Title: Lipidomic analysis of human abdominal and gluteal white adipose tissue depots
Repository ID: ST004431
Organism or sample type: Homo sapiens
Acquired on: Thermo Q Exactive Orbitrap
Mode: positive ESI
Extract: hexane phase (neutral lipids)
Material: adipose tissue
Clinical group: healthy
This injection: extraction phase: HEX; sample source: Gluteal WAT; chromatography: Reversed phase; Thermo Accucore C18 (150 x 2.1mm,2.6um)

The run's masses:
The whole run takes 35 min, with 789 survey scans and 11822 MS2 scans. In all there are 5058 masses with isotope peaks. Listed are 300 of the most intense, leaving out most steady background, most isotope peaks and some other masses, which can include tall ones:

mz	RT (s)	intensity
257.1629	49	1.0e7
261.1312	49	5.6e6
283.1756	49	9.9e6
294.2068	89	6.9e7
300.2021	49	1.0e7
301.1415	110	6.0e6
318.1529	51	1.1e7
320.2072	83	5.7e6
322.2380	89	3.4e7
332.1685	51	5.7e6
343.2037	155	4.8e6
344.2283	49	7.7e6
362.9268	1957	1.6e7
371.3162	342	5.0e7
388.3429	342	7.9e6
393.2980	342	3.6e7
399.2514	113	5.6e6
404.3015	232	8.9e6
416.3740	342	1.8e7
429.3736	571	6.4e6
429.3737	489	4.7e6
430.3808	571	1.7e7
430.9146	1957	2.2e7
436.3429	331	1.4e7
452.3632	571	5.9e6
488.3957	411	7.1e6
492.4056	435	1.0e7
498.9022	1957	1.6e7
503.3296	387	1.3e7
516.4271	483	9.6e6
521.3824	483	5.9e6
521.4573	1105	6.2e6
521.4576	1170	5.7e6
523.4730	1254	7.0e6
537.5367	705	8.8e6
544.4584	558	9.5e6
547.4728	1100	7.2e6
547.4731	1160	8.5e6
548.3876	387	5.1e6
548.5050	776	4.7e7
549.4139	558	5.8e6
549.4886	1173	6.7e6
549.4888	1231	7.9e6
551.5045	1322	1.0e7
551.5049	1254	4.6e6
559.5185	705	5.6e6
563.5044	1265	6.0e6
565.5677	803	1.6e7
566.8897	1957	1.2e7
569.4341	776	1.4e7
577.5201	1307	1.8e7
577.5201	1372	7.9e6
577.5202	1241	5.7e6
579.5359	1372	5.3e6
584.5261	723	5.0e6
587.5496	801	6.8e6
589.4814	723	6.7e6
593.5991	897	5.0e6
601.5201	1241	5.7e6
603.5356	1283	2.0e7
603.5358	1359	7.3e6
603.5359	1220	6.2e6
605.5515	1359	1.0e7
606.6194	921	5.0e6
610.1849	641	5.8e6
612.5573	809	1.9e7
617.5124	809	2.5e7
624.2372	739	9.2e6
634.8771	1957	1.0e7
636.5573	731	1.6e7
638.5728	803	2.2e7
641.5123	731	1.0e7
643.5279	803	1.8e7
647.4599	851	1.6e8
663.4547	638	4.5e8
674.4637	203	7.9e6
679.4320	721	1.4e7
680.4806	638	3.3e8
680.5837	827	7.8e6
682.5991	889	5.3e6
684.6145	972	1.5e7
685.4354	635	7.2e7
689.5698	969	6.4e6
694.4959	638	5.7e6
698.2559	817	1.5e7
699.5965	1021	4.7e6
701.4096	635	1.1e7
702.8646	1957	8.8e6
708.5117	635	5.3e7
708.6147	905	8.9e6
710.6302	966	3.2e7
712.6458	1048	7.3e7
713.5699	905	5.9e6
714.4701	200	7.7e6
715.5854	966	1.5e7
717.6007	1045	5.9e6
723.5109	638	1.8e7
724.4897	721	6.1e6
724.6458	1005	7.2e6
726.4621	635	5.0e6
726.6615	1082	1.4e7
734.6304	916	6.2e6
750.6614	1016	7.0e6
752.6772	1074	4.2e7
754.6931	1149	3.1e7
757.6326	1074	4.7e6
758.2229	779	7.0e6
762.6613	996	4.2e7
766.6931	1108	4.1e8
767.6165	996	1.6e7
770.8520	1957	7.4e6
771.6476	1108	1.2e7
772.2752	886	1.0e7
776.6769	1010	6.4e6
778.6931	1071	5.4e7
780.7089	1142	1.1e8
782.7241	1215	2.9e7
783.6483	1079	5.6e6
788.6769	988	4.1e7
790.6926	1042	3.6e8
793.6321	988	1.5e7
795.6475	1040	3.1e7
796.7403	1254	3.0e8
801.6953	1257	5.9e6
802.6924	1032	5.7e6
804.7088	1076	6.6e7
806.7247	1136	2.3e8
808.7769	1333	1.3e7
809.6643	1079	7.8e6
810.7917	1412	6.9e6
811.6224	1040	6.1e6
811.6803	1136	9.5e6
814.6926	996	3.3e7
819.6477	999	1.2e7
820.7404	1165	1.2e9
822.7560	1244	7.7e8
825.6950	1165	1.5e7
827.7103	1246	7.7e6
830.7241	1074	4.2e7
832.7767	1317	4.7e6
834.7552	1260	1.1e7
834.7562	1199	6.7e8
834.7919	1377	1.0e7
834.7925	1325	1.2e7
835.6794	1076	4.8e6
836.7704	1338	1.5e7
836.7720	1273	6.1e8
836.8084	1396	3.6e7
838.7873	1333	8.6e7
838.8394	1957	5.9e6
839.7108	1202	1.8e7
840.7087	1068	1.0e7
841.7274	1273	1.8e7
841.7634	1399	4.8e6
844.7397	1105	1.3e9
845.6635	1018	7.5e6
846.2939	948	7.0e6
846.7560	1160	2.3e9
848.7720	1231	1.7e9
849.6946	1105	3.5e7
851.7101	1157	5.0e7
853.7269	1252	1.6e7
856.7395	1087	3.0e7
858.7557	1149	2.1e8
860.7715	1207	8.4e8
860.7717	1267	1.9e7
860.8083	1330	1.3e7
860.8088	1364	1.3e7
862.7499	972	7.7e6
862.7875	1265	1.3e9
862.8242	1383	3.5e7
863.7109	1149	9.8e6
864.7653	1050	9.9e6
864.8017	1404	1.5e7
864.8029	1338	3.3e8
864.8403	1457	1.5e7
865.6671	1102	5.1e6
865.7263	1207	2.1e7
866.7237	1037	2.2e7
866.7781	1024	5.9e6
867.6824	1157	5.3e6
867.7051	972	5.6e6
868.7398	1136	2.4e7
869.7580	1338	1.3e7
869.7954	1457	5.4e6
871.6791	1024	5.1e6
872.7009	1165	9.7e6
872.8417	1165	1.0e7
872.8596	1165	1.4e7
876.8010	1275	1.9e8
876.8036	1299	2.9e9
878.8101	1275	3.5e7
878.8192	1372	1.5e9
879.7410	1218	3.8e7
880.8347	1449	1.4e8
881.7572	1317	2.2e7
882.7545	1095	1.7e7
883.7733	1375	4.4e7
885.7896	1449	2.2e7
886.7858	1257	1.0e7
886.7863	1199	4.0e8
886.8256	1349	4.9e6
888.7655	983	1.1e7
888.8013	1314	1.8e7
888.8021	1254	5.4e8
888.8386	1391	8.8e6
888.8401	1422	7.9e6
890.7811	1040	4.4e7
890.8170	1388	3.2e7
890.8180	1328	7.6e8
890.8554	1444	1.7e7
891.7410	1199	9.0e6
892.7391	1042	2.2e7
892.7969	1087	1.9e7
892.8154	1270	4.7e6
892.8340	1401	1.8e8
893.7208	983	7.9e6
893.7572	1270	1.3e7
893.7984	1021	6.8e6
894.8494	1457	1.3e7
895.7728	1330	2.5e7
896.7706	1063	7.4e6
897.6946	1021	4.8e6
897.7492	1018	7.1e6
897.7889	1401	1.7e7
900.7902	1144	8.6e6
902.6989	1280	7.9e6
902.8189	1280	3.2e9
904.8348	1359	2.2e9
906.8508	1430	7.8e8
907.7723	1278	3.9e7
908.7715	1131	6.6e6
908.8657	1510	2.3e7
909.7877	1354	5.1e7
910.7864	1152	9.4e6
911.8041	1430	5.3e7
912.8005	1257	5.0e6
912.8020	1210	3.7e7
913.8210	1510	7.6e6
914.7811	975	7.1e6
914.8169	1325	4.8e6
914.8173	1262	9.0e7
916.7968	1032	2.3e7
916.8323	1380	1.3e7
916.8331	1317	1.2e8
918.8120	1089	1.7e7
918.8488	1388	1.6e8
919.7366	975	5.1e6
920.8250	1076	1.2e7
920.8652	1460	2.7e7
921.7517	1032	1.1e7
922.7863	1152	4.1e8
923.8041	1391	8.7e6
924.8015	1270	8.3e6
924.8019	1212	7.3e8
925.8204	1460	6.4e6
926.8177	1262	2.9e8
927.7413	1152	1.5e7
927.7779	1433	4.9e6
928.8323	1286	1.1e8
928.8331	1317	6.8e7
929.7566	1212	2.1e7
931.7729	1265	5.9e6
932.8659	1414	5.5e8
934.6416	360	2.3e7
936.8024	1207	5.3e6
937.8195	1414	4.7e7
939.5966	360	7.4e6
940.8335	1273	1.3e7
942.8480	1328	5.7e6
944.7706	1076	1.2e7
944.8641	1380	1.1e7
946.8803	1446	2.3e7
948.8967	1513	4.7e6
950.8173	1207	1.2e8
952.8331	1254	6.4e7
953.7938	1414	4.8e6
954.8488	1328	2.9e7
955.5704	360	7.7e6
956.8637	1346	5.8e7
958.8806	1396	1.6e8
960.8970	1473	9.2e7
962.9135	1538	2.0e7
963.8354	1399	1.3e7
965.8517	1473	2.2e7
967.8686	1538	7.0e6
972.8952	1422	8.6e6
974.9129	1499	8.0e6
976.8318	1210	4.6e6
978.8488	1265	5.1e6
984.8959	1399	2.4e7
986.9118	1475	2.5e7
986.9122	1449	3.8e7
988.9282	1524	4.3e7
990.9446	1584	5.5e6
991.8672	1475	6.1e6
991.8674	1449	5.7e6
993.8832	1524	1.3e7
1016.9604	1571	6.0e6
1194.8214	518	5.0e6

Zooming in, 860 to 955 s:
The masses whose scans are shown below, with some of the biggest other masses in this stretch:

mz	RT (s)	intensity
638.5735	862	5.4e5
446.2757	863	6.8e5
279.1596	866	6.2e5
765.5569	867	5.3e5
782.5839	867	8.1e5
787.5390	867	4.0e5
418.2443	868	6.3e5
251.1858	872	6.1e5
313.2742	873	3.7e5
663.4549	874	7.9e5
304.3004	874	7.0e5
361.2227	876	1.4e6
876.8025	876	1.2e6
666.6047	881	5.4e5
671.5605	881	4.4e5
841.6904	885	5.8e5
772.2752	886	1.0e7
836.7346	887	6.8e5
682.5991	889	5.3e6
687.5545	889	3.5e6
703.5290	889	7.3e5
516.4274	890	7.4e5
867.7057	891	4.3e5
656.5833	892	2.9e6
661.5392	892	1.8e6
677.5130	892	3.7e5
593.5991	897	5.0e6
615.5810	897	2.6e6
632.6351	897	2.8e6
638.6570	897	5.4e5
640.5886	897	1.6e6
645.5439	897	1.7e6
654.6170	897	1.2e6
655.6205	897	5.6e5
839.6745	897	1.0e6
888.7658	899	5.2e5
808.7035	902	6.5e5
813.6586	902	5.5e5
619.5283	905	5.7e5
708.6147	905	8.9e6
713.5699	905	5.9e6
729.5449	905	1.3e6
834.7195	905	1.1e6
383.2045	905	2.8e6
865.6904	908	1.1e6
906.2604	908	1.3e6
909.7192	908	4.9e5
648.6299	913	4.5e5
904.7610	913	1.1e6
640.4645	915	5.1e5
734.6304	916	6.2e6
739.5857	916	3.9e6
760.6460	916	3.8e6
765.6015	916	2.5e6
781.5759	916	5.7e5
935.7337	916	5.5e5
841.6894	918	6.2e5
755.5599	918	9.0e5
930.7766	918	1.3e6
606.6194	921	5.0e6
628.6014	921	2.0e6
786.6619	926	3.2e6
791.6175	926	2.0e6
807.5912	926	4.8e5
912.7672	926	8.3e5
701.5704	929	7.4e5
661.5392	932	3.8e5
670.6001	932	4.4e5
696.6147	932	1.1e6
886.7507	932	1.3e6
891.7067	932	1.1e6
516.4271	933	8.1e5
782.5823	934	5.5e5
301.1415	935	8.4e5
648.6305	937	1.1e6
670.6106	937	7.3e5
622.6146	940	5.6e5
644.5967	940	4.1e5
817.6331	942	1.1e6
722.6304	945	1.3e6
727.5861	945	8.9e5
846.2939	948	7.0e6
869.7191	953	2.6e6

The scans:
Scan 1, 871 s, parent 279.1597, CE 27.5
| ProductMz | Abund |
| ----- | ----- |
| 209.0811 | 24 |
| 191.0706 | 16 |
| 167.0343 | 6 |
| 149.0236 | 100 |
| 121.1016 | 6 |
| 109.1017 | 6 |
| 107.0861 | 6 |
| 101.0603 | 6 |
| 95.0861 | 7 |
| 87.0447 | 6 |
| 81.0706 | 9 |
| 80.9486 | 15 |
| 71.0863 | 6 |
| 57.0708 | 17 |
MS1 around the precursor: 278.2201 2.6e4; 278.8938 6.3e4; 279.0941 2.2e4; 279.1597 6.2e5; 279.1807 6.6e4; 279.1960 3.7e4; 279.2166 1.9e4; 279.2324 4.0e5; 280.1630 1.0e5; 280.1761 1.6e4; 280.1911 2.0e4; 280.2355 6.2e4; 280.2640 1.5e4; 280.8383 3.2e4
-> C16H23O4+; most likely C16H22O4 as [M+H]+. No structure assigned. Confidence 0.96. Likely class: Benzene and substituted derivatives.
Peaks: 57.0708 C4H9+; 71.0863 C5H11+; 81.0706 C6H9+; 87.0447 C4H7O2+; 95.0861 C7H11+; 101.0603 C5H9O2+; 107.0861 C8H11+; 109.1017 C8H13+; 149.0236 C8H5O3+; 167.0343 C8H7O4+; 191.0706 C11H11O3+ loss of C5H12O; 209.0811 C11H13O4+ loss of C5H10
Candidates for C16H22O4 [M+H]+, with the chance of each: 0.06 2-O-pentan-2-yl 1-O-propyl benzene-1,2-dicarboxylate, CCCOC(=O)c1ccccc1C(=O)OC(C)CCC; 0.04 Dibutyl phthalate, CCCCOC(=O)c1ccccc1C(=O)OCCCC; 0.03 Diisobutyl phthalate, CC(C)COC(=O)c1ccccc1C(=O)OCC(C)C; 0.87 none of these

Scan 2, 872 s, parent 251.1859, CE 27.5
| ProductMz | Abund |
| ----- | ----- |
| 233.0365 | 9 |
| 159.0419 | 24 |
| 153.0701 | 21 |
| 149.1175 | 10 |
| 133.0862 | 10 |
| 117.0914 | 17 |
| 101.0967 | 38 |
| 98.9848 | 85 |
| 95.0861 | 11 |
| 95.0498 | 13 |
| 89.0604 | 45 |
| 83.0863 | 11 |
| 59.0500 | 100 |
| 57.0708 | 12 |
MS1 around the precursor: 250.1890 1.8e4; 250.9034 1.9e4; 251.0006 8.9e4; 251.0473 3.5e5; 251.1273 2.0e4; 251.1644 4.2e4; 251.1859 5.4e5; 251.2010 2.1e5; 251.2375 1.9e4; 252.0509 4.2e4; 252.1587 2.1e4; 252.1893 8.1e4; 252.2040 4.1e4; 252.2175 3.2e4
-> C12H27O5+; most likely C12H26O5 as [M+H]+. No structure assigned. Confidence 0.97.
Peaks: 57.0708 C4H9+; 59.0500 C3H7O+; 83.0863 C6H11+; 89.0604 C4H9O2+; 95.0498 C6H7O+; 95.0861 C7H11+; 101.0967 C6H13O+; 117.0914 C6H13O2+; 133.0862 C6H13O3+

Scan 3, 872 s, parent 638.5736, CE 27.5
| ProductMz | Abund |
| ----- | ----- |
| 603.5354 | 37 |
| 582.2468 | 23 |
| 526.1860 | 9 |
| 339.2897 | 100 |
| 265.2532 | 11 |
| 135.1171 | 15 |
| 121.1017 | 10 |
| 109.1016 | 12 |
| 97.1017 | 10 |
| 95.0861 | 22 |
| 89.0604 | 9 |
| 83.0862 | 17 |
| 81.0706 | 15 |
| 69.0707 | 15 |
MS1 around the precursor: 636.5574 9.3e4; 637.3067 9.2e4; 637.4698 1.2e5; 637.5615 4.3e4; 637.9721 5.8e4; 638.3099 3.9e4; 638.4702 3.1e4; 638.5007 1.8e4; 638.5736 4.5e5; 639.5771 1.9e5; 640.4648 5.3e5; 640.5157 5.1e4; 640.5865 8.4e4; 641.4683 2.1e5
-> Fragments are those of a diacylglycerol. Mass fits DG 18:1_18:1, C39H72O5, as [M+NH4]+.
Peaks: 69.0707 C5H9+; 81.0706 C6H9+; 83.0862 C6H11+; 95.0861 C7H11+; 97.1017 C7H13+; 109.1016 C8H13+; 265.2532 C18H33O+; 603.5354 C39H71O4+ loss of H2O + NH3

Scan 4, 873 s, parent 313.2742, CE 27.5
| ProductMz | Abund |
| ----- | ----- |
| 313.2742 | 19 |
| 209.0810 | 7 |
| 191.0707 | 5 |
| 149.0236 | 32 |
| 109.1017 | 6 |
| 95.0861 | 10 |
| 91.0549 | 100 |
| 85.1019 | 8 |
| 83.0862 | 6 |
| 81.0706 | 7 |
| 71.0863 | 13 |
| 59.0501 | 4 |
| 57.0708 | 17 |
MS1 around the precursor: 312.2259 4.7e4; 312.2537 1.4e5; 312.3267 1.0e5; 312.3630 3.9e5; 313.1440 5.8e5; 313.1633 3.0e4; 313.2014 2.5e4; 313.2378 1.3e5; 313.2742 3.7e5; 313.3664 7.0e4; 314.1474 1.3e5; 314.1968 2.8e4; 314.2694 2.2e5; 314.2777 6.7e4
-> Composition C19H37O3+; not identified further. May be an in-source fragment. Confidence 1.00.
Peaks: 57.0708 C4H9+; 59.0501 C3H7O+; 71.0863 C5H11+; 81.0706 C6H9+; 83.0862 C6H11+; 85.1019 C6H13+; 91.0549 C7H7+; 95.0861 C7H11+; 109.1017 C8H13+; 313.2742 C19H37O3+ (precursor)

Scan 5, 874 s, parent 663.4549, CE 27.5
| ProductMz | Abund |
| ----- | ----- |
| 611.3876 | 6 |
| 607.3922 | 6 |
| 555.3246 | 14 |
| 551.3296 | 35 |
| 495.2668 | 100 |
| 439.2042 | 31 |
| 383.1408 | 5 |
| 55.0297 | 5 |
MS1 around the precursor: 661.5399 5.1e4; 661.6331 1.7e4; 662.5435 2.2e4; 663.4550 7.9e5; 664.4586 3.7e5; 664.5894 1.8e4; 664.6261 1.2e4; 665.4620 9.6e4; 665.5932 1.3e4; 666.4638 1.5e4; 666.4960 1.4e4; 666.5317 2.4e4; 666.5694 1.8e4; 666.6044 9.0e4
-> [M+H]+, C42H63O4P, CC(C)(C)c1ccc(OP(=O)(Oc2ccc(C(C)(C)C)cc2C(C)(C)C)Oc2ccc(C(C)(C)C)cc2C(C)(C)C)c(C(C)(C)C)c1, Tris(2,4-di-tert-butylphenyl)phosphate [level 2] Isomers are not excluded.
Peaks: 439.2042 C26H32O4P+; 495.2668 C30H40O4P+; 551.3296 C34H48O4P+; 607.3922 C38H56O4P+ loss of C4H8

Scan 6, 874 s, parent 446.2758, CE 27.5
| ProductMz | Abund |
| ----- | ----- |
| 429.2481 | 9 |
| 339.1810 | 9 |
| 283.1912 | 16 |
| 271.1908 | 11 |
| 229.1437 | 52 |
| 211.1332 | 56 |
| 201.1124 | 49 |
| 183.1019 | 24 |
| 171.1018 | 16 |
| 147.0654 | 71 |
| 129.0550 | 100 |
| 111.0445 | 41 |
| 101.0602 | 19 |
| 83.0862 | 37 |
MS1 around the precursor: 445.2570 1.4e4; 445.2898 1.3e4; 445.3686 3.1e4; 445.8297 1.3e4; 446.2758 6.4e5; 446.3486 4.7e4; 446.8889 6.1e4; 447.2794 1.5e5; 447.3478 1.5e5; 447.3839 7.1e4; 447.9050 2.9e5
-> C22H40NO8+; most likely C22H36O8 as [M+NH4]+. No structure assigned. Confidence 0.92.
Peaks: 83.0862 C6H11+; 101.0602 C5H9O2+; 111.0445 C6H7O2+; 129.0550 C6H9O3+; 147.0654 C6H11O4+; 171.1018 C9H15O3+; 183.1019 C10H15O3+; 201.1124 C10H17O4+; 211.1332 C12H19O3+; 229.1437 C12H21O4+; 271.1908 C15H27O4+; 283.1912 C16H27O4+
Candidates for C22H36O8 [M+NH4]+, with the chance of each: 0.09 O=C1CCCCC(=O)OCCCCOC(=O)CCCCC(=O)OCCCCCCO1 (in silico); 0.04 CC1(C)COC(=O)CCCCC(=O)OCC(C)(C)COC(=O)CCCCC(=O)OC1; 0.03 O=C1CCCCCCC(=O)OCCCCOC(=O)CCCCC(=O)OCCCCO1 (in silico); 0.84 none of these

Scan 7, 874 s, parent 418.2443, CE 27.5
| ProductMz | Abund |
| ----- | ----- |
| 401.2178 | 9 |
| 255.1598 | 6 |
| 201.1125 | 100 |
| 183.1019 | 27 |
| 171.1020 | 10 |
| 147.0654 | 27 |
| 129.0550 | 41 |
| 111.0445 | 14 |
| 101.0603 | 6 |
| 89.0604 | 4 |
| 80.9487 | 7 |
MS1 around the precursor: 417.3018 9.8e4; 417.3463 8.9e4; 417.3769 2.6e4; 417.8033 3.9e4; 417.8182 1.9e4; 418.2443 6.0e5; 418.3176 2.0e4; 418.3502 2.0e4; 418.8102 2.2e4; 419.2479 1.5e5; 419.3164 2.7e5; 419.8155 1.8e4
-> Composition C20H36NO8+; not identified further. Confidence 1.00.
Peaks: 89.0604 C4H9O2+; 101.0603 C5H9O2+; 111.0445 C6H7O2+; 129.0550 C6H9O3+; 147.0654 C6H11O4+; 171.1020 C9H15O3+; 183.1019 C10H15O3+; 201.1125 C10H17O4+; 255.1598 C14H23O4+; 401.2178 C20H33O8+ loss of NH3

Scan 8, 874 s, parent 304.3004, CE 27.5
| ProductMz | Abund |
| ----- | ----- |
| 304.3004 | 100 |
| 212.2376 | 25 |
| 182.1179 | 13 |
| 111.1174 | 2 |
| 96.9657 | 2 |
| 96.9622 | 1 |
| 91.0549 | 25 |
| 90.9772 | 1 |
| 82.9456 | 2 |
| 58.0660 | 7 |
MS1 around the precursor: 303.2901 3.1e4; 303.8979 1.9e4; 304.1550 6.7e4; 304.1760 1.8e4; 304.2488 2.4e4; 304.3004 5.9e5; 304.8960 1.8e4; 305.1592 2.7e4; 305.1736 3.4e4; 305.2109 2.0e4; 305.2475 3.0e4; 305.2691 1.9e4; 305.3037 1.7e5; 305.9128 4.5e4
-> Benzododecinium, CCCCCCCCCCCC[N+](C)(C)Cc1ccccc1 or a close isomer (C21H38N, [M]+). Confidence 0.99. Likely class: Benzene and substituted derivatives.
Peaks: 58.0660 C3H8N+; 91.0549 C7H7+; 111.1174 C8H15+; 212.2376 C14H30N+ loss of C7H8; 304.3004 C21H38N+ (precursor)

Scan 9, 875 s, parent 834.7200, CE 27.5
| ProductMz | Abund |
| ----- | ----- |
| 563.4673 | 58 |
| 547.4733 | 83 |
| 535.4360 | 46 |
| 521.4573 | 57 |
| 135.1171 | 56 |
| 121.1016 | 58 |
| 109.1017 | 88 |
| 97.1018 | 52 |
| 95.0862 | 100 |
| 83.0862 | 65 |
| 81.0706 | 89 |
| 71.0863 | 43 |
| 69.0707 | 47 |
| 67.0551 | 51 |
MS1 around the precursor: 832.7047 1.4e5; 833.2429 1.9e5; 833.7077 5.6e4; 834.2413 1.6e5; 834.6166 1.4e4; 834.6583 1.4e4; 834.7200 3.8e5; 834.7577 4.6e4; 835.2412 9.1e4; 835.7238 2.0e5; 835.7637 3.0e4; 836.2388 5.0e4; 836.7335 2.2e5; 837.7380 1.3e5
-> Composition C51H96NO7+; not identified further. Confidence 0.91. Likely class: Glycerolipids.
Peaks: 67.0551 C5H7+; 69.0707 C5H9+; 71.0863 C5H11+; 81.0706 C6H9+; 83.0862 C6H11+; 95.0862 C7H11+; 97.1018 C7H13+; 109.1017 C8H13+; 521.4573 C33H61O4+; 547.4733 C35H63O4+

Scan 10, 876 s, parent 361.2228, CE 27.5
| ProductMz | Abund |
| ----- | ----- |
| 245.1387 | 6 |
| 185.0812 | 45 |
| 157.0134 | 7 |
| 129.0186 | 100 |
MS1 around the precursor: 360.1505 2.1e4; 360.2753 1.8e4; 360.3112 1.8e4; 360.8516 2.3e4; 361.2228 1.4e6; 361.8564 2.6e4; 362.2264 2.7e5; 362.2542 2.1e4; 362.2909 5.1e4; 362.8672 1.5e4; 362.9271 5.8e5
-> Neutral formula C18H32O7 ([M+H]+); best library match Tributyl citrate, SMILES CCCCOC(=O)CC(O)(CC(=O)OCCCC)C(=O)OCCCC. Class: Organic acids and derivatives / Carboxylic acids and derivatives.
Peaks: 129.0186 C5H5O4+; 157.0134 C6H5O5+; 185.0812 C9H13O4+

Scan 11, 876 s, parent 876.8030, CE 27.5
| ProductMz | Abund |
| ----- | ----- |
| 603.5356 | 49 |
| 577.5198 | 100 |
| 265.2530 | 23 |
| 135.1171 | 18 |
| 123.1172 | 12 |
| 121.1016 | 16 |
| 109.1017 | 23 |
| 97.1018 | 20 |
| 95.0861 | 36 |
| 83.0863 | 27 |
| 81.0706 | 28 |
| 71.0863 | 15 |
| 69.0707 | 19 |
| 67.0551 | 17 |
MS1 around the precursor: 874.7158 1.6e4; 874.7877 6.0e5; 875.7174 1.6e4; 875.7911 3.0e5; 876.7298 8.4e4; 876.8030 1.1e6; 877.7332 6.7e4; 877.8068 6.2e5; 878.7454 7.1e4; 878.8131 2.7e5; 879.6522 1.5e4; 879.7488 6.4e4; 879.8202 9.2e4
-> triacylglycerol; TG 52:2; C55H102O6; [M+NH4]+.
Peaks: 67.0551 C5H7+; 69.0707 C5H9+; 71.0863 C5H11+; 81.0706 C6H9+; 83.0863 C6H11+; 95.0861 C7H11+; 97.1018 C7H13+; 109.1017 C8H13+; 265.2530 C18H33O+; 577.5198 C37H69O4+; 603.5356 C39H71O4+

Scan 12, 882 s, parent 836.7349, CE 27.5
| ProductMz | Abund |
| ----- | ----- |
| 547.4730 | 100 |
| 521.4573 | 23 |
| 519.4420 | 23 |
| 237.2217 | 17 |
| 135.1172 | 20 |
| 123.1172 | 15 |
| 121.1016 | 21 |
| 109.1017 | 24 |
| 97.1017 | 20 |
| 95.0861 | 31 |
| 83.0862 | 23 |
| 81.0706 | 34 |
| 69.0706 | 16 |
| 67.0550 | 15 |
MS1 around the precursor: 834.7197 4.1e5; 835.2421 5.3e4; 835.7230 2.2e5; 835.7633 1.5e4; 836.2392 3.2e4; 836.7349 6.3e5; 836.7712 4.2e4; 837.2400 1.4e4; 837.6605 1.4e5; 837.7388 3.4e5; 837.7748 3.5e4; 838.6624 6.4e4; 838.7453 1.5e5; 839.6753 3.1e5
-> C51H98NO7+; most likely C51H94O7 as [M+NH4]+. No structure assigned. Confidence 0.80.
Peaks: 67.0550 C5H7+; 69.0706 C5H9+; 81.0706 C6H9+; 83.0862 C6H11+; 95.0861 C7H11+; 97.1017 C7H13+; 109.1017 C8H13+; 237.2217 C16H29O+; 519.4420 C33H59O4+; 521.4573 C33H61O4+; 547.4730 C35H63O4+

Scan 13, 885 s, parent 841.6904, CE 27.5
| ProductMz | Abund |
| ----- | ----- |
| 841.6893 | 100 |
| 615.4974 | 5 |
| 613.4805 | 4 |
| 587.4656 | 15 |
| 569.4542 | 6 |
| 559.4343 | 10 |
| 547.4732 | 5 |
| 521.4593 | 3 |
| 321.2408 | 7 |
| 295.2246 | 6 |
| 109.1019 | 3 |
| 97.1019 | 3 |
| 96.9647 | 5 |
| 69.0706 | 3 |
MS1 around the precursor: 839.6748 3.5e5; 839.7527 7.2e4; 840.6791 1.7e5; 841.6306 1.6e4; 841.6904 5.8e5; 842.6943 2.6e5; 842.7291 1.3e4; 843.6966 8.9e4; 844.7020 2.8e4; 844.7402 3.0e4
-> Ion formula probably C51H94NaO7+.
Peaks: 69.0706 C5H9+; 97.1019 C7H13+; 109.1019 C8H13+; 321.2408 C18H34NaO3+; 521.4593 C33H61O4+; 559.4343 C33H60NaO5+; 587.4656 C35H64NaO5+; 615.4974 C37H68NaO5+; 841.6893 C51H94NaO7+ (precursor)

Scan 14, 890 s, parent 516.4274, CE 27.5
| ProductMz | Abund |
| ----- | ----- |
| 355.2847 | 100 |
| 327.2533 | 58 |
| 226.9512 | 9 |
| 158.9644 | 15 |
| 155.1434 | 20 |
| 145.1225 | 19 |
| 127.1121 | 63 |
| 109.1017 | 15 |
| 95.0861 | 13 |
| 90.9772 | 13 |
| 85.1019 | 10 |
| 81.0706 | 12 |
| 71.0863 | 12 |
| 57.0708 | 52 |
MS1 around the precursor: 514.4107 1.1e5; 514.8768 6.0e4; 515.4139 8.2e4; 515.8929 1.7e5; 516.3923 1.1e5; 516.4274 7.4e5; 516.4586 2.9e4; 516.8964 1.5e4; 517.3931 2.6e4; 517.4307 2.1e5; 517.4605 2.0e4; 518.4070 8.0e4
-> Composition C29H58NO6+; not identified further. Confidence 1.00.
Peaks: 57.0708 C4H9+; 71.0863 C5H11+; 81.0706 C6H9+; 85.1019 C6H13+; 95.0861 C7H11+; 109.1017 C8H13+; 127.1121 C8H15O+; 145.1225 C8H17O2+; 155.1434 C10H19O+

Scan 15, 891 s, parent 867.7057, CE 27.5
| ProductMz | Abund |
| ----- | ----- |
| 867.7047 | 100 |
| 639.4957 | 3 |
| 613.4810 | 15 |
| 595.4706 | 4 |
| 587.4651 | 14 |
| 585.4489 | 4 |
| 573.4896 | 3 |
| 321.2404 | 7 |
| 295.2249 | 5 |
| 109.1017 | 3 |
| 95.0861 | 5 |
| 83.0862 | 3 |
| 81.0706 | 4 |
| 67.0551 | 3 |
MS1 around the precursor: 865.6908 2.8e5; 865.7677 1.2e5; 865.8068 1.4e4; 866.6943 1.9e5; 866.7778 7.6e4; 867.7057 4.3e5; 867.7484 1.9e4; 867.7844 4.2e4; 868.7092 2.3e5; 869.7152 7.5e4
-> Composition C53H96NaO7+; not identified further. Confidence 0.91. Likely class: Glycerolipids. Another ion of the same compound would help confirm this.
Peaks: 67.0551 C5H7+; 81.0706 C6H9+; 83.0862 C6H11+; 95.0861 C7H11+; 109.1017 C8H13+; 295.2249 C16H32NaO3+; 321.2404 C18H34NaO3+; 595.4706 C37H64NaO4+; 867.7047 C53H96NaO7+ (precursor)

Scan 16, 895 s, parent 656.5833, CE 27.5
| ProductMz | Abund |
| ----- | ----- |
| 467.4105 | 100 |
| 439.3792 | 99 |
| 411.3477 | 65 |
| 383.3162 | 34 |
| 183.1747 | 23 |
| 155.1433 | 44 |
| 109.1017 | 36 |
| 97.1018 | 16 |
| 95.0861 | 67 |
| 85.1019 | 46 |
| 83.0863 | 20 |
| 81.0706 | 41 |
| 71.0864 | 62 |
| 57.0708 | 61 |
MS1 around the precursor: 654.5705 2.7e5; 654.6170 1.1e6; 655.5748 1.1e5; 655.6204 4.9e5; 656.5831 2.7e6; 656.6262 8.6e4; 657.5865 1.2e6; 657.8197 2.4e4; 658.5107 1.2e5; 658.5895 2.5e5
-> Level 3: TG 36:0 | C39H74O6 | [M+NH4]+. Only the total of carbons and double bonds is known.
Peaks: 57.0708 C4H9+; 71.0864 C5H11+; 81.0706 C6H9+; 83.0863 C6H11+; 85.1019 C6H13+; 95.0861 C7H11+; 97.1018 C7H13+; 109.1017 C8H13+; 155.1433 C10H19O+; 183.1747 C12H23O+; 383.3162 C23H43O4+; 411.3477 C25H47O4+; 439.3792 C27H51O4+; 467.4105 C29H55O4+

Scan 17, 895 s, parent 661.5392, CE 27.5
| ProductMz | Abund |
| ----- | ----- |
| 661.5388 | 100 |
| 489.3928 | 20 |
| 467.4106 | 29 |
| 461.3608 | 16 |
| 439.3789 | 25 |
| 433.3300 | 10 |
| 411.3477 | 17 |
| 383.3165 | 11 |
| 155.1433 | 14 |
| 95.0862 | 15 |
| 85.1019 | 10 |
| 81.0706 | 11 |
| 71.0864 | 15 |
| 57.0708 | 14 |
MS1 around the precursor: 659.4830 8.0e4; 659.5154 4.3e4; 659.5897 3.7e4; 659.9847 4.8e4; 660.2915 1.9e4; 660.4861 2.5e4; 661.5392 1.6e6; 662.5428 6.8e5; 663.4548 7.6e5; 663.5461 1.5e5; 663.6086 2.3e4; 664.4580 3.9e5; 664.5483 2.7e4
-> Elutes with scan 16, and the two masses fit one molecule, C39H74O6, as [M+NH4]+ there and [M+Na]+ here. That would make the ion C39H74NaO6+.
Peaks: 57.0708 C4H9+; 71.0864 C5H11+; 81.0706 C6H9+; 85.1019 C6H13+; 95.0862 C7H11+; 155.1433 C10H19O+; 383.3165 C23H43O4+; 433.3300 C25H46NaO4+; 461.3608 C27H50NaO4+; 489.3928 C29H54NaO4+; 661.5388 C39H74NaO6+ (precursor)

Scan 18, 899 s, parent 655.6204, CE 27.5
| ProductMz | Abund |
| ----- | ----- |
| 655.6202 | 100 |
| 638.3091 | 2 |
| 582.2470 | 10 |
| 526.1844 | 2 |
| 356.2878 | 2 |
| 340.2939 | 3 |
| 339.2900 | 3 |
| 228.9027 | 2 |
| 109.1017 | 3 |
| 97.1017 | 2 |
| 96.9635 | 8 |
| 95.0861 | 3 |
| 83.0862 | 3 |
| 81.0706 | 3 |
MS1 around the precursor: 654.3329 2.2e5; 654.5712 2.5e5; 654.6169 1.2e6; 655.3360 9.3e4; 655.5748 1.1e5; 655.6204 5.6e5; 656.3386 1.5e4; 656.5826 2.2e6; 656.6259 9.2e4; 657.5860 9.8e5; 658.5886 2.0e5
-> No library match. Formula: undetermined. By mass alone: 109.1017 C8H13+, 97.1017 C7H13+, 95.0861 C7H11+, 83.0862 C6H11+, 81.0706 C6H9+.

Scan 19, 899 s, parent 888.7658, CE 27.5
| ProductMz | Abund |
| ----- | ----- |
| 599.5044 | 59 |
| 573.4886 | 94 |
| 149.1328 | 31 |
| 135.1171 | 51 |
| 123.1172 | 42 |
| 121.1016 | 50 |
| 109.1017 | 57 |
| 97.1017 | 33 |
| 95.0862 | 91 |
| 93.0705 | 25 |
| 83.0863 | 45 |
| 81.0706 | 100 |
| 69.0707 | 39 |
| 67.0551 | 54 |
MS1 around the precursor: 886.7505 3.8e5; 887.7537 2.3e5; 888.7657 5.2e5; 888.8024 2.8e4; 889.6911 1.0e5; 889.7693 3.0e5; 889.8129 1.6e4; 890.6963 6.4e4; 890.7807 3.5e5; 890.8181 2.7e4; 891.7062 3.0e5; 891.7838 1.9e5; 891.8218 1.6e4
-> Ion formula probably C55H102NO7+.
Peaks: 67.0551 C5H7+; 69.0707 C5H9+; 81.0706 C6H9+; 83.0863 C6H11+; 93.0705 C7H9+; 95.0862 C7H11+; 97.1017 C7H13+; 109.1017 C8H13+; 573.4886 C37H65O4+; 599.5044 C39H67O4+

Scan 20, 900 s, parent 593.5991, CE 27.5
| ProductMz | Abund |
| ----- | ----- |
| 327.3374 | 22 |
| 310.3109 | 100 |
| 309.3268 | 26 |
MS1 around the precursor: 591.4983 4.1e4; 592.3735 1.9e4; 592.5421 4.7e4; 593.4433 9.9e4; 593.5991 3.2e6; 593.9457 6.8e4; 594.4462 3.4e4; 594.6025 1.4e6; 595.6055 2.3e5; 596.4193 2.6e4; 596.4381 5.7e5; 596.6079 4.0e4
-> [M+H]+ of C38H76N2O2; probably CCCCCCCCCCCCCCCCCC(=O)NCCNC(=O)CCCCCCCCCCCCCCCCC or a near isomer. Confidence 0.75. Likely class: Fatty Acyls.
Peaks: 309.3268 C20H41N2+; 310.3109 C20H40NO+

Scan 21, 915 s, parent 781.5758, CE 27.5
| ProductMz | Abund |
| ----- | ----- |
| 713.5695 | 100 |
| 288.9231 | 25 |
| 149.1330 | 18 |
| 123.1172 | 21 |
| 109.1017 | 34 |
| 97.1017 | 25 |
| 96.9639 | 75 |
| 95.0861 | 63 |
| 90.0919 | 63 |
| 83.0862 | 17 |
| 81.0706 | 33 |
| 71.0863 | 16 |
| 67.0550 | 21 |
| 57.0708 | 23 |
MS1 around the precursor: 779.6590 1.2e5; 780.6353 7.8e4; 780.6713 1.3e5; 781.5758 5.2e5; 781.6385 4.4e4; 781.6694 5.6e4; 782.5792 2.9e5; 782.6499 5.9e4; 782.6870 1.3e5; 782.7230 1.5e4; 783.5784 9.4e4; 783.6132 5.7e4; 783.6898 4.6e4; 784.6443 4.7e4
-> Composition C47H82KO6+; not identified further. Another ion of the same compound would help confirm this.

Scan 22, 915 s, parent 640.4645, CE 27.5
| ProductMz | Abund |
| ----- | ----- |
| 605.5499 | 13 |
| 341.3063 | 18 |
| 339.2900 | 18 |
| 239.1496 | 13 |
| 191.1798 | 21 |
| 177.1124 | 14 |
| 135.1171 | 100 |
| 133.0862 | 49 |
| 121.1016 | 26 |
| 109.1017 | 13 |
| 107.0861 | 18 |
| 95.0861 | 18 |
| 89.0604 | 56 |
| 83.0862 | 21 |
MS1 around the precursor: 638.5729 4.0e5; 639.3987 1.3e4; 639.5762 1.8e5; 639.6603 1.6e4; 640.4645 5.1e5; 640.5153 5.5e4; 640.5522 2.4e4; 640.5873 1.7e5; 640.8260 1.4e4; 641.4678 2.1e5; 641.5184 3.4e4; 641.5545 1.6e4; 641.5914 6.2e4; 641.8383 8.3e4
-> Ion formula probably C32H66NO11+. This spectrum alone may not be enough to confirm it. Confidence 0.79.
Peaks: 83.0862 C6H11+; 89.0604 C4H9O2+; 95.0861 C7H11+; 107.0861 C8H11+; 109.1017 C8H13+; 133.0862 C6H13O3+; 177.1124 C8H17O4+; 191.1798 C14H23+; 239.1496 C10H23O6+; 339.2900 C21H39O3+; 341.3063 C21H41O3+

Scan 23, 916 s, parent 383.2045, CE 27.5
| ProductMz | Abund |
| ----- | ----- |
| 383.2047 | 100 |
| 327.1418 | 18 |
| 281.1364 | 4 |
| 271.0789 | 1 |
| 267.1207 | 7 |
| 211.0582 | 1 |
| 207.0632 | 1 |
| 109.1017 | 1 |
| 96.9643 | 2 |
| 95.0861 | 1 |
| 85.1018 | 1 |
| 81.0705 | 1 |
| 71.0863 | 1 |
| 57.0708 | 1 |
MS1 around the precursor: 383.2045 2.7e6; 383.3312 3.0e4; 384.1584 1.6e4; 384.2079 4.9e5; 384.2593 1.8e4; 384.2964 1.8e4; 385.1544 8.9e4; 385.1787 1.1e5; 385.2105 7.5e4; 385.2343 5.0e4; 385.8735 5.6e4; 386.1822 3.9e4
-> Likely Tributyl citrate, CCCCOC(=O)CC(O)(CC(=O)OCCCC)C(=O)OCCCC (C18H32O7, [M+Na]+). Confidence 0.89. Likely class: Carboxylic acids and derivatives.
Peaks: 57.0708 C4H9+ from *CCCC; 71.0863 C5H11+; 81.0705 C6H9+; 85.1018 C6H13+; 95.0861 C7H11+; 109.1017 C8H13+; 207.0632 C9H12NaO4+; 211.0582 C8H12NaO5+; 267.1207 C12H20NaO5+; 281.1364 C13H22NaO5+; 327.1418 C14H24NaO7+ loss of C4H8; 383.2047 C18H32NaO7+ (precursor)
Candidates for C18H32O7 [M+Na]+, with the chance of each: 0.89 Tributyl citrate, CCCCOC(=O)CC(O)(CC(=O)OCCCC)C(=O)OCCCC; 0.06 tris(2-methylpropyl) 2-hydroxypropane-1,2,3-tricarboxylate, CC(C)COC(=O)CC(O)(CC(=O)OCC(C)C)C(=O)OCC(C)C; 0.05 none of these

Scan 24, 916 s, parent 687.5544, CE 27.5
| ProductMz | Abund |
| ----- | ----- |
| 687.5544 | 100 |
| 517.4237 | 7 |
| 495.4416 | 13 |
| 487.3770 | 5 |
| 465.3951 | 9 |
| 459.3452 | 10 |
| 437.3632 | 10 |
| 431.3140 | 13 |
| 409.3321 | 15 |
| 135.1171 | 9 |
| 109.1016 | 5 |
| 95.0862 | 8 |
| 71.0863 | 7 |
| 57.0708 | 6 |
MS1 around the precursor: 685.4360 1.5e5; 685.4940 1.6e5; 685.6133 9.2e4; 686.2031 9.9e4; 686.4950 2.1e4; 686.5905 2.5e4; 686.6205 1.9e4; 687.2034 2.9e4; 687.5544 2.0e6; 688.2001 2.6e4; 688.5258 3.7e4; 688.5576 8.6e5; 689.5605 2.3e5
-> Ion formula probably C41H76NaO6+.
Peaks: 57.0708 C4H9+; 71.0863 C5H11+; 95.0862 C7H11+; 109.1016 C8H13+; 431.3140 C25H44NaO4+; 459.3452 C27H48NaO4+; 487.3770 C29H52NaO4+; 517.4237 C31H58NaO4+; 687.5544 C41H76NaO6+ (precursor)

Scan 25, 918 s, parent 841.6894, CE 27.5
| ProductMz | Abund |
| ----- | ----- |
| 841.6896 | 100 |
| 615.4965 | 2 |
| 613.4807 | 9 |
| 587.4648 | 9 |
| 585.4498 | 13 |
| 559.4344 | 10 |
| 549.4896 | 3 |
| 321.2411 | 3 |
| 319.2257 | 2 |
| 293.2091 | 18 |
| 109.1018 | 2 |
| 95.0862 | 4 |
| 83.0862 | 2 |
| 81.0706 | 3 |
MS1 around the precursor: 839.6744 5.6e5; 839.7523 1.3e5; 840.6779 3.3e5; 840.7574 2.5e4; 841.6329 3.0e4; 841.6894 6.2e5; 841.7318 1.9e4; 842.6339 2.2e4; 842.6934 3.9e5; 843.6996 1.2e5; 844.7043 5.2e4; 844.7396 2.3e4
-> Ion formula probably C51H94NaO7+.
Peaks: 81.0706 C6H9+; 83.0862 C6H11+; 95.0862 C7H11+; 109.1018 C8H13+; 293.2091 C16H30NaO3+; 319.2257 C18H32NaO3+; 321.2411 C18H34NaO3+; 559.4344 C33H60NaO5+; 585.4498 C35H62NaO5+; 841.6896 C51H94NaO7+ (precursor)

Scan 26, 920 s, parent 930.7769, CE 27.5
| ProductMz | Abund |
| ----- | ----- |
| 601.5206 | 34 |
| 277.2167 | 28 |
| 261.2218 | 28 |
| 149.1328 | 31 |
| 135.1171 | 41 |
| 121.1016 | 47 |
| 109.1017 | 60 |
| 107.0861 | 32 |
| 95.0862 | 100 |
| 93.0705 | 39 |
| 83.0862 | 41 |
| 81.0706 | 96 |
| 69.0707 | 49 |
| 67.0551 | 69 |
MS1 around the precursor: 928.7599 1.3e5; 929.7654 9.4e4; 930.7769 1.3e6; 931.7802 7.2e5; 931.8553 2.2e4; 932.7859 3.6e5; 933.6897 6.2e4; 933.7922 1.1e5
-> C57H104NO8+; most likely C57H100O8 as [M+NH4]+. No structure assigned. Confidence 0.85.
Peaks: 67.0551 C5H7+; 69.0707 C5H9+; 81.0706 C6H9+; 83.0862 C6H11+; 93.0705 C7H9+; 95.0862 C7H11+; 107.0861 C8H11+; 109.1017 C8H13+; 261.2218 C18H29O+; 277.2167 C18H29O2+; 601.5206 C39H69O4+

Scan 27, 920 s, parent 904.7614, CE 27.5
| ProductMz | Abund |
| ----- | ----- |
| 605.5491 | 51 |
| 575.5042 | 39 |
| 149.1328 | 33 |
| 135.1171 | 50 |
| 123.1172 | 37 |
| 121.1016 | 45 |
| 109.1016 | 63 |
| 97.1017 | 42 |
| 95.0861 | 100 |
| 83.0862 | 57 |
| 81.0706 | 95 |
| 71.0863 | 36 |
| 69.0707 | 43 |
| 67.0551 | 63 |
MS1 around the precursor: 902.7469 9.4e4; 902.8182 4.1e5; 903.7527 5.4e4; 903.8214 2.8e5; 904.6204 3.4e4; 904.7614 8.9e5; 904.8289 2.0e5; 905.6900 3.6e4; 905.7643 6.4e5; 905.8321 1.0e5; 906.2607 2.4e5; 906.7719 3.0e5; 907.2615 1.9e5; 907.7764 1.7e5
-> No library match. Formula: undetermined. By mass alone: 109.1016 C8H13+, 97.1017 C7H13+, 95.0861 C7H11+, 83.0862 C6H11+, 81.0706 C6H9+, 71.0863 C5H11+, 69.0707 C5H9+, 67.0551 C5H7+.

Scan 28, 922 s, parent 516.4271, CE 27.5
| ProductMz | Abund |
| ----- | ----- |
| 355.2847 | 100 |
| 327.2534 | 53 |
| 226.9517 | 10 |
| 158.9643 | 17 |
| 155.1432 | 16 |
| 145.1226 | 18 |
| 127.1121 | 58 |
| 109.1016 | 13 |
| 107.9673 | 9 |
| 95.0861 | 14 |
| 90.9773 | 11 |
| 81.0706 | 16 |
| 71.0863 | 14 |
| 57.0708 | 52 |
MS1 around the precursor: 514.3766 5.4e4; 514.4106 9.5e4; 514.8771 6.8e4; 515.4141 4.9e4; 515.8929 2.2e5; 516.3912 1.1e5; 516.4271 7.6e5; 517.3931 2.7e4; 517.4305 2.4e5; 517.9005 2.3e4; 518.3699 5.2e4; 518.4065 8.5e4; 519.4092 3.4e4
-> Composition C29H58NO6+; not identified further. Confidence 1.00.
Peaks: 57.0708 C4H9+; 71.0863 C5H11+; 81.0706 C6H9+; 95.0861 C7H11+; 109.1016 C8H13+; 127.1121 C8H15O+; 145.1226 C8H17O2+; 155.1432 C10H19O+; 327.2534 C19H35O4+

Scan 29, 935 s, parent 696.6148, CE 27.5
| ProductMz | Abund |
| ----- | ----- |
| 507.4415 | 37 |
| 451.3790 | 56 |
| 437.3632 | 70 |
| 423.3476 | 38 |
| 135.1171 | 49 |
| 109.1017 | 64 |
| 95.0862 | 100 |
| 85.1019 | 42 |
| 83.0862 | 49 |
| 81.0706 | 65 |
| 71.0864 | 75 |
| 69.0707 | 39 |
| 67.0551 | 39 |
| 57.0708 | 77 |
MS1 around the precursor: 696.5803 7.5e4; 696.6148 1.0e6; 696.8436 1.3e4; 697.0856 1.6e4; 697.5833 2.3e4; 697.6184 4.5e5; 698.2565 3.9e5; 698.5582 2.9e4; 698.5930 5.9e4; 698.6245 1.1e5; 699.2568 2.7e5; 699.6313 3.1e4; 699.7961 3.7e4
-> Level 3: TG 39:1 | C42H78O6 | [M+NH4]+.
Peaks: 57.0708 C4H9+; 67.0551 C5H7+; 69.0707 C5H9+; 71.0864 C5H11+; 81.0706 C6H9+; 83.0862 C6H11+; 85.1019 C6H13+; 95.0862 C7H11+; 109.1017 C8H13+; 423.3476 C26H47O4+; 437.3632 C27H49O4+; 451.3790 C28H51O4+; 507.4415 C32H59O4+

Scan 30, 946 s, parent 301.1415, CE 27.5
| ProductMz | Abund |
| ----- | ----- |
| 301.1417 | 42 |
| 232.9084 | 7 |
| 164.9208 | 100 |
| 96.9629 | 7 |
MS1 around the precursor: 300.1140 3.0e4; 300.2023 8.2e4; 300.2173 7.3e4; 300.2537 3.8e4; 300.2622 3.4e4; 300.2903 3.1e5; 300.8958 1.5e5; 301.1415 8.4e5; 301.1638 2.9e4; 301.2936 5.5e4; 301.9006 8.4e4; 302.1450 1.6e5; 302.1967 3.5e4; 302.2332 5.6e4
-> Composition C16H22NaO4+; not identified further. Another ion of the same compound would help confirm this. Much of the strong signal is not assigned to this ion.

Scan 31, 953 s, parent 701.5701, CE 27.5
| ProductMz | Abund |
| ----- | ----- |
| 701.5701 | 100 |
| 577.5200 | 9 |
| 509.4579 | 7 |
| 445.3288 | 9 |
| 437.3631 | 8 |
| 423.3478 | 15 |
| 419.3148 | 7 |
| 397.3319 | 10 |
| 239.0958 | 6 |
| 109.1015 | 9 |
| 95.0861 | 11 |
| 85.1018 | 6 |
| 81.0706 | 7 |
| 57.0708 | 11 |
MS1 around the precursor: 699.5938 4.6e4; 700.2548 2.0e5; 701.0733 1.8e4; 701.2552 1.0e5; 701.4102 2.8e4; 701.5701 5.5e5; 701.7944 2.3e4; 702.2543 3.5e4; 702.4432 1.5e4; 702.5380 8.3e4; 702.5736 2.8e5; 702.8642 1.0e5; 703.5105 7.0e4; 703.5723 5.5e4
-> This mass peaks at the same time as that of scan 29, and together they fit one molecule, C42H78O6, as [M+NH4]+ there and [M+Na]+ here. So this ion is probably C42H78NaO6+.
Peaks: 57.0708 C4H9+; 81.0706 C6H9+; 85.1018 C6H13+; 95.0861 C7H11+; 109.1015 C8H13+; 419.3148 C24H44NaO4+; 701.5701 C42H78NaO6+ (precursor)

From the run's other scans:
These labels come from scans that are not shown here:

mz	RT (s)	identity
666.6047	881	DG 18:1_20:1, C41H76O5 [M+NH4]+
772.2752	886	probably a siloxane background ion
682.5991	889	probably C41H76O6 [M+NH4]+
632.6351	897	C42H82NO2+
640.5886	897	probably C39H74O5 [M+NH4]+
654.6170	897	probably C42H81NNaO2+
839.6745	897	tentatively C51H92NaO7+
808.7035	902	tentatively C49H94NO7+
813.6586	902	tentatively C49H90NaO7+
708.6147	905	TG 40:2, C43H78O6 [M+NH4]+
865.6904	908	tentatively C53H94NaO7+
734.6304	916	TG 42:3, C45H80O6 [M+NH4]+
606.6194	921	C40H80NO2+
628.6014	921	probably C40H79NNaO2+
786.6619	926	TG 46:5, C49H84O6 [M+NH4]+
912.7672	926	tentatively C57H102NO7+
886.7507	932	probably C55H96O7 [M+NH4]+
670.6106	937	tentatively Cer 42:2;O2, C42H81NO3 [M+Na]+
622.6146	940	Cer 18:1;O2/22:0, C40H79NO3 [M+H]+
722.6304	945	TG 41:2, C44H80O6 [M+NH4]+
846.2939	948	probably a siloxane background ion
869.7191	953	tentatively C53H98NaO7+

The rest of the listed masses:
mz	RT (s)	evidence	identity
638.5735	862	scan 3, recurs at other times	DG 18:1_18:1, C39H72O5 [M+NH4]+ (perhaps background, or a peak's tail)
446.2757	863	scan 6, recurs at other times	probably C22H36O8 [M+NH4]+ (perhaps background, or a peak's tail)
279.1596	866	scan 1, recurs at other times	probably C16H22O4 [M+H]+ (perhaps background, or a peak's tail)
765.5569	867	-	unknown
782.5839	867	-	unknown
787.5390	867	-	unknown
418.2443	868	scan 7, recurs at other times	C20H36NO8+ (perhaps background, or a peak's tail)
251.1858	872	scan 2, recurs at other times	probably C12H26O5 [M+H]+ (perhaps background, or a peak's tail)
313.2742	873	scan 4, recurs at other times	C19H37O3+ (perhaps background, or a peak's tail)
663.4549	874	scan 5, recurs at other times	putatively Tris(2,4-di-tert-butylphenyl)phosphate, C42H63O4P [M+H]+, usually a lab contaminant (perhaps background, or a peak's tail)
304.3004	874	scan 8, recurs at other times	Benzododecinium or an isomer, C21H38N [M]+, usually a lab contaminant (perhaps background, or a peak's tail)
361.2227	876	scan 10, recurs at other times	putatively Tributyl citrate, C18H32O7 [M+H]+, usually a lab contaminant (perhaps background, or a peak's tail)
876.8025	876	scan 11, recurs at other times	TG 52:2, C55H102O6 [M+NH4]+ (perhaps background, or a peak's tail)
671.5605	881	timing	probably [M+Na]+ of the molecule that gives 666.6047 (DG 18:1_20:1)
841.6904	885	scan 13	tentatively C51H94NaO7+
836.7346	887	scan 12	probably C51H94O7 [M+NH4]+
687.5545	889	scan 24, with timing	probably [M+Na]+ of the molecule that gives 682.5991 (C41H76O6)
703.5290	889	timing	probably [M+K]+ of the molecule that gives 682.5991 (C41H76O6)
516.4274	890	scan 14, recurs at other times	C29H58NO6+ (perhaps background, or a peak's tail)
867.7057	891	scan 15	probably C53H96NaO7+
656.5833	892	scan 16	TG 36:0, C39H74O6 [M+NH4]+
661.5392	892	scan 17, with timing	probably [M+Na]+ of the molecule that gives 656.5833 (TG 36:0)
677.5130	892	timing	probably [M+K]+ of the molecule that gives 656.5833 (TG 36:0)
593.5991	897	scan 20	likely CCCCCCCCCCCCCCCCCC(=O)NCCNC(=O)CCCCCCCCCCCCCCCCC or an isomer, C38H76N2O2 [M+H]+, usually a lab contaminant
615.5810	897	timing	probably [M+Na]+ of the molecule that gives 593.5991 (C38H76N2O2), usually a lab contaminant
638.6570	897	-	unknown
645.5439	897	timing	probably [M+Na]+ of the molecule that gives 640.5886 (C39H74O5)
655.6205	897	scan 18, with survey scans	probably an isotope peak of 654.6170
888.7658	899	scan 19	tentatively C55H102NO7+
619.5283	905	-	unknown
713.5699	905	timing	probably [M+Na]+ of the molecule that gives 708.6147 (TG 40:2)
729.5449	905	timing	probably [M+K]+ of the molecule that gives 708.6147 (TG 40:2)
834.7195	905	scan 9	C51H96NO7+
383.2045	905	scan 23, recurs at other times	likely Tributyl citrate, C18H32O7 [M+Na]+, usually a lab contaminant (perhaps background, or a peak's tail)
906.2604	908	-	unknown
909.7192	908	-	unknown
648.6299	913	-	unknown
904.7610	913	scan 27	unknown
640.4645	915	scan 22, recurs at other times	tentatively C32H66NO11+ (perhaps background, or a peak's tail)
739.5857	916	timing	probably [M+Na]+ of the molecule that gives 734.6304 (TG 42:3)
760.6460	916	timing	probably [M+NH4]+ of the molecule that gives 781.5759 (C47H82O6)
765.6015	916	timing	probably [M+Na]+ of the molecule that gives 781.5759 (C47H82O6)
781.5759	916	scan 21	probably C47H82KO6+, which with 765.6015 and 760.6460 fits [M+K]+ of C47H82O6
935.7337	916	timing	probably [M+Na]+ of the molecule that gives 930.7766 (C57H100O8)
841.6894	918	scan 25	tentatively C51H94NaO7+
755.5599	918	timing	probably [M+K]+ of the molecule that gives 734.6304 (TG 42:3)
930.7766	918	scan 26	probably C57H100O8 [M+NH4]+
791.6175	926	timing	probably [M+Na]+ of the molecule that gives 786.6619 (TG 46:5)
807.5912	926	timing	probably [M+K]+ of the molecule that gives 786.6619 (TG 46:5)
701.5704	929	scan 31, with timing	probably [M+Na]+ of the molecule that gives 696.6147 (TG 39:1)
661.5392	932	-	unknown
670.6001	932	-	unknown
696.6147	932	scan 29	TG 39:1, C42H78O6 [M+NH4]+
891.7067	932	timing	probably [M+Na]+ of the molecule that gives 886.7507 (C55H96O7)
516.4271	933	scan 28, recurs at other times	C29H58NO6+ (perhaps background, or a peak's tail)
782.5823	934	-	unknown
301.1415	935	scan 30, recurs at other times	probably C16H22NaO4+ (the spectrum may be mixed) (perhaps background, or a peak's tail)
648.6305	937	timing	probably [M+H]+ of the molecule that gives 670.6106 (tentatively Cer 42:2;O2)
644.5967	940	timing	probably [M+Na]+ of the molecule that gives 622.6146 (Cer 18:1;O2/22:0)
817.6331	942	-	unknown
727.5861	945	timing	probably [M+Na]+ of the molecule that gives 722.6304 (TG 41:2)

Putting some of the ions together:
- At 881 s, 2 masses probably come from one molecule, DG 18:1_20:1 (C41H76O5): 666.6047 [M+NH4]+ and 671.5605 [M+Na]+.
- At 889 s, 3 masses probably come from one molecule, C41H76O6: 682.5991 [M+NH4]+, 687.5545 [M+Na]+ and 703.5290 [M+K]+.
- At 892 s, 3 masses probably come from one molecule, TG 36:0 (C39H74O6): 656.5833 [M+NH4]+, 661.5392 [M+Na]+ and 677.5130 [M+K]+.
- At 897 s, 2 masses probably come from one molecule, likely CCCCCCCCCCCCCCCCCC(=O)NCCNC(=O)CCCCCCCCCCCCCCCCC or an isomer (C38H76N2O2), usually a lab contaminant: 593.5991 [M+H]+ and 615.5810 [M+Na]+.
- At 897 s, 2 masses probably come from one molecule, C39H74O5: 640.5886 [M+NH4]+ and 645.5439 [M+Na]+.
- At 905 s, 3 masses probably come from one molecule, TG 40:2 (C43H78O6): 708.6147 [M+NH4]+, 713.5699 [M+Na]+ and 729.5449 [M+K]+.
- At 916 s, 3 masses probably come from one molecule, TG 42:3 (C45H80O6): 734.6304 [M+NH4]+, 739.5857 [M+Na]+ and 755.5599 [M+K]+.
- At 916 s, 3 masses probably come from one molecule, C47H82O6: 781.5759 [M+K]+, 765.6015 [M+Na]+ and 760.6460 [M+NH4]+.
- At 918 s, 2 masses probably come from one molecule, C57H100O8: 930.7766 [M+NH4]+ and 935.7337 [M+Na]+.
- At 926 s, 3 masses probably come from one molecule, TG 46:5 (C49H84O6): 786.6619 [M+NH4]+, 791.6175 [M+Na]+ and 807.5912 [M+K]+.
- At 932 s, 2 masses probably come from one molecule, TG 39:1 (C42H78O6): 696.6147 [M+NH4]+ and 701.5704 [M+Na]+.
- At 932 s, 2 masses probably come from one molecule, C55H96O7: 886.7507 [M+NH4]+ and 891.7067 [M+Na]+.
- At 937 s, 2 masses probably come from one molecule, tentatively Cer 42:2;O2 (C42H81NO3): 670.6106 [M+Na]+ and 648.6305 [M+H]+.
- At 940 s, 2 masses probably come from one molecule, Cer 18:1;O2/22:0 (C40H79NO3): 622.6146 [M+H]+ and 644.5967 [M+Na]+.
- At 945 s, 2 masses probably come from one molecule, TG 41:2 (C44H80O6): 722.6304 [M+NH4]+ and 727.5861 [M+Na]+.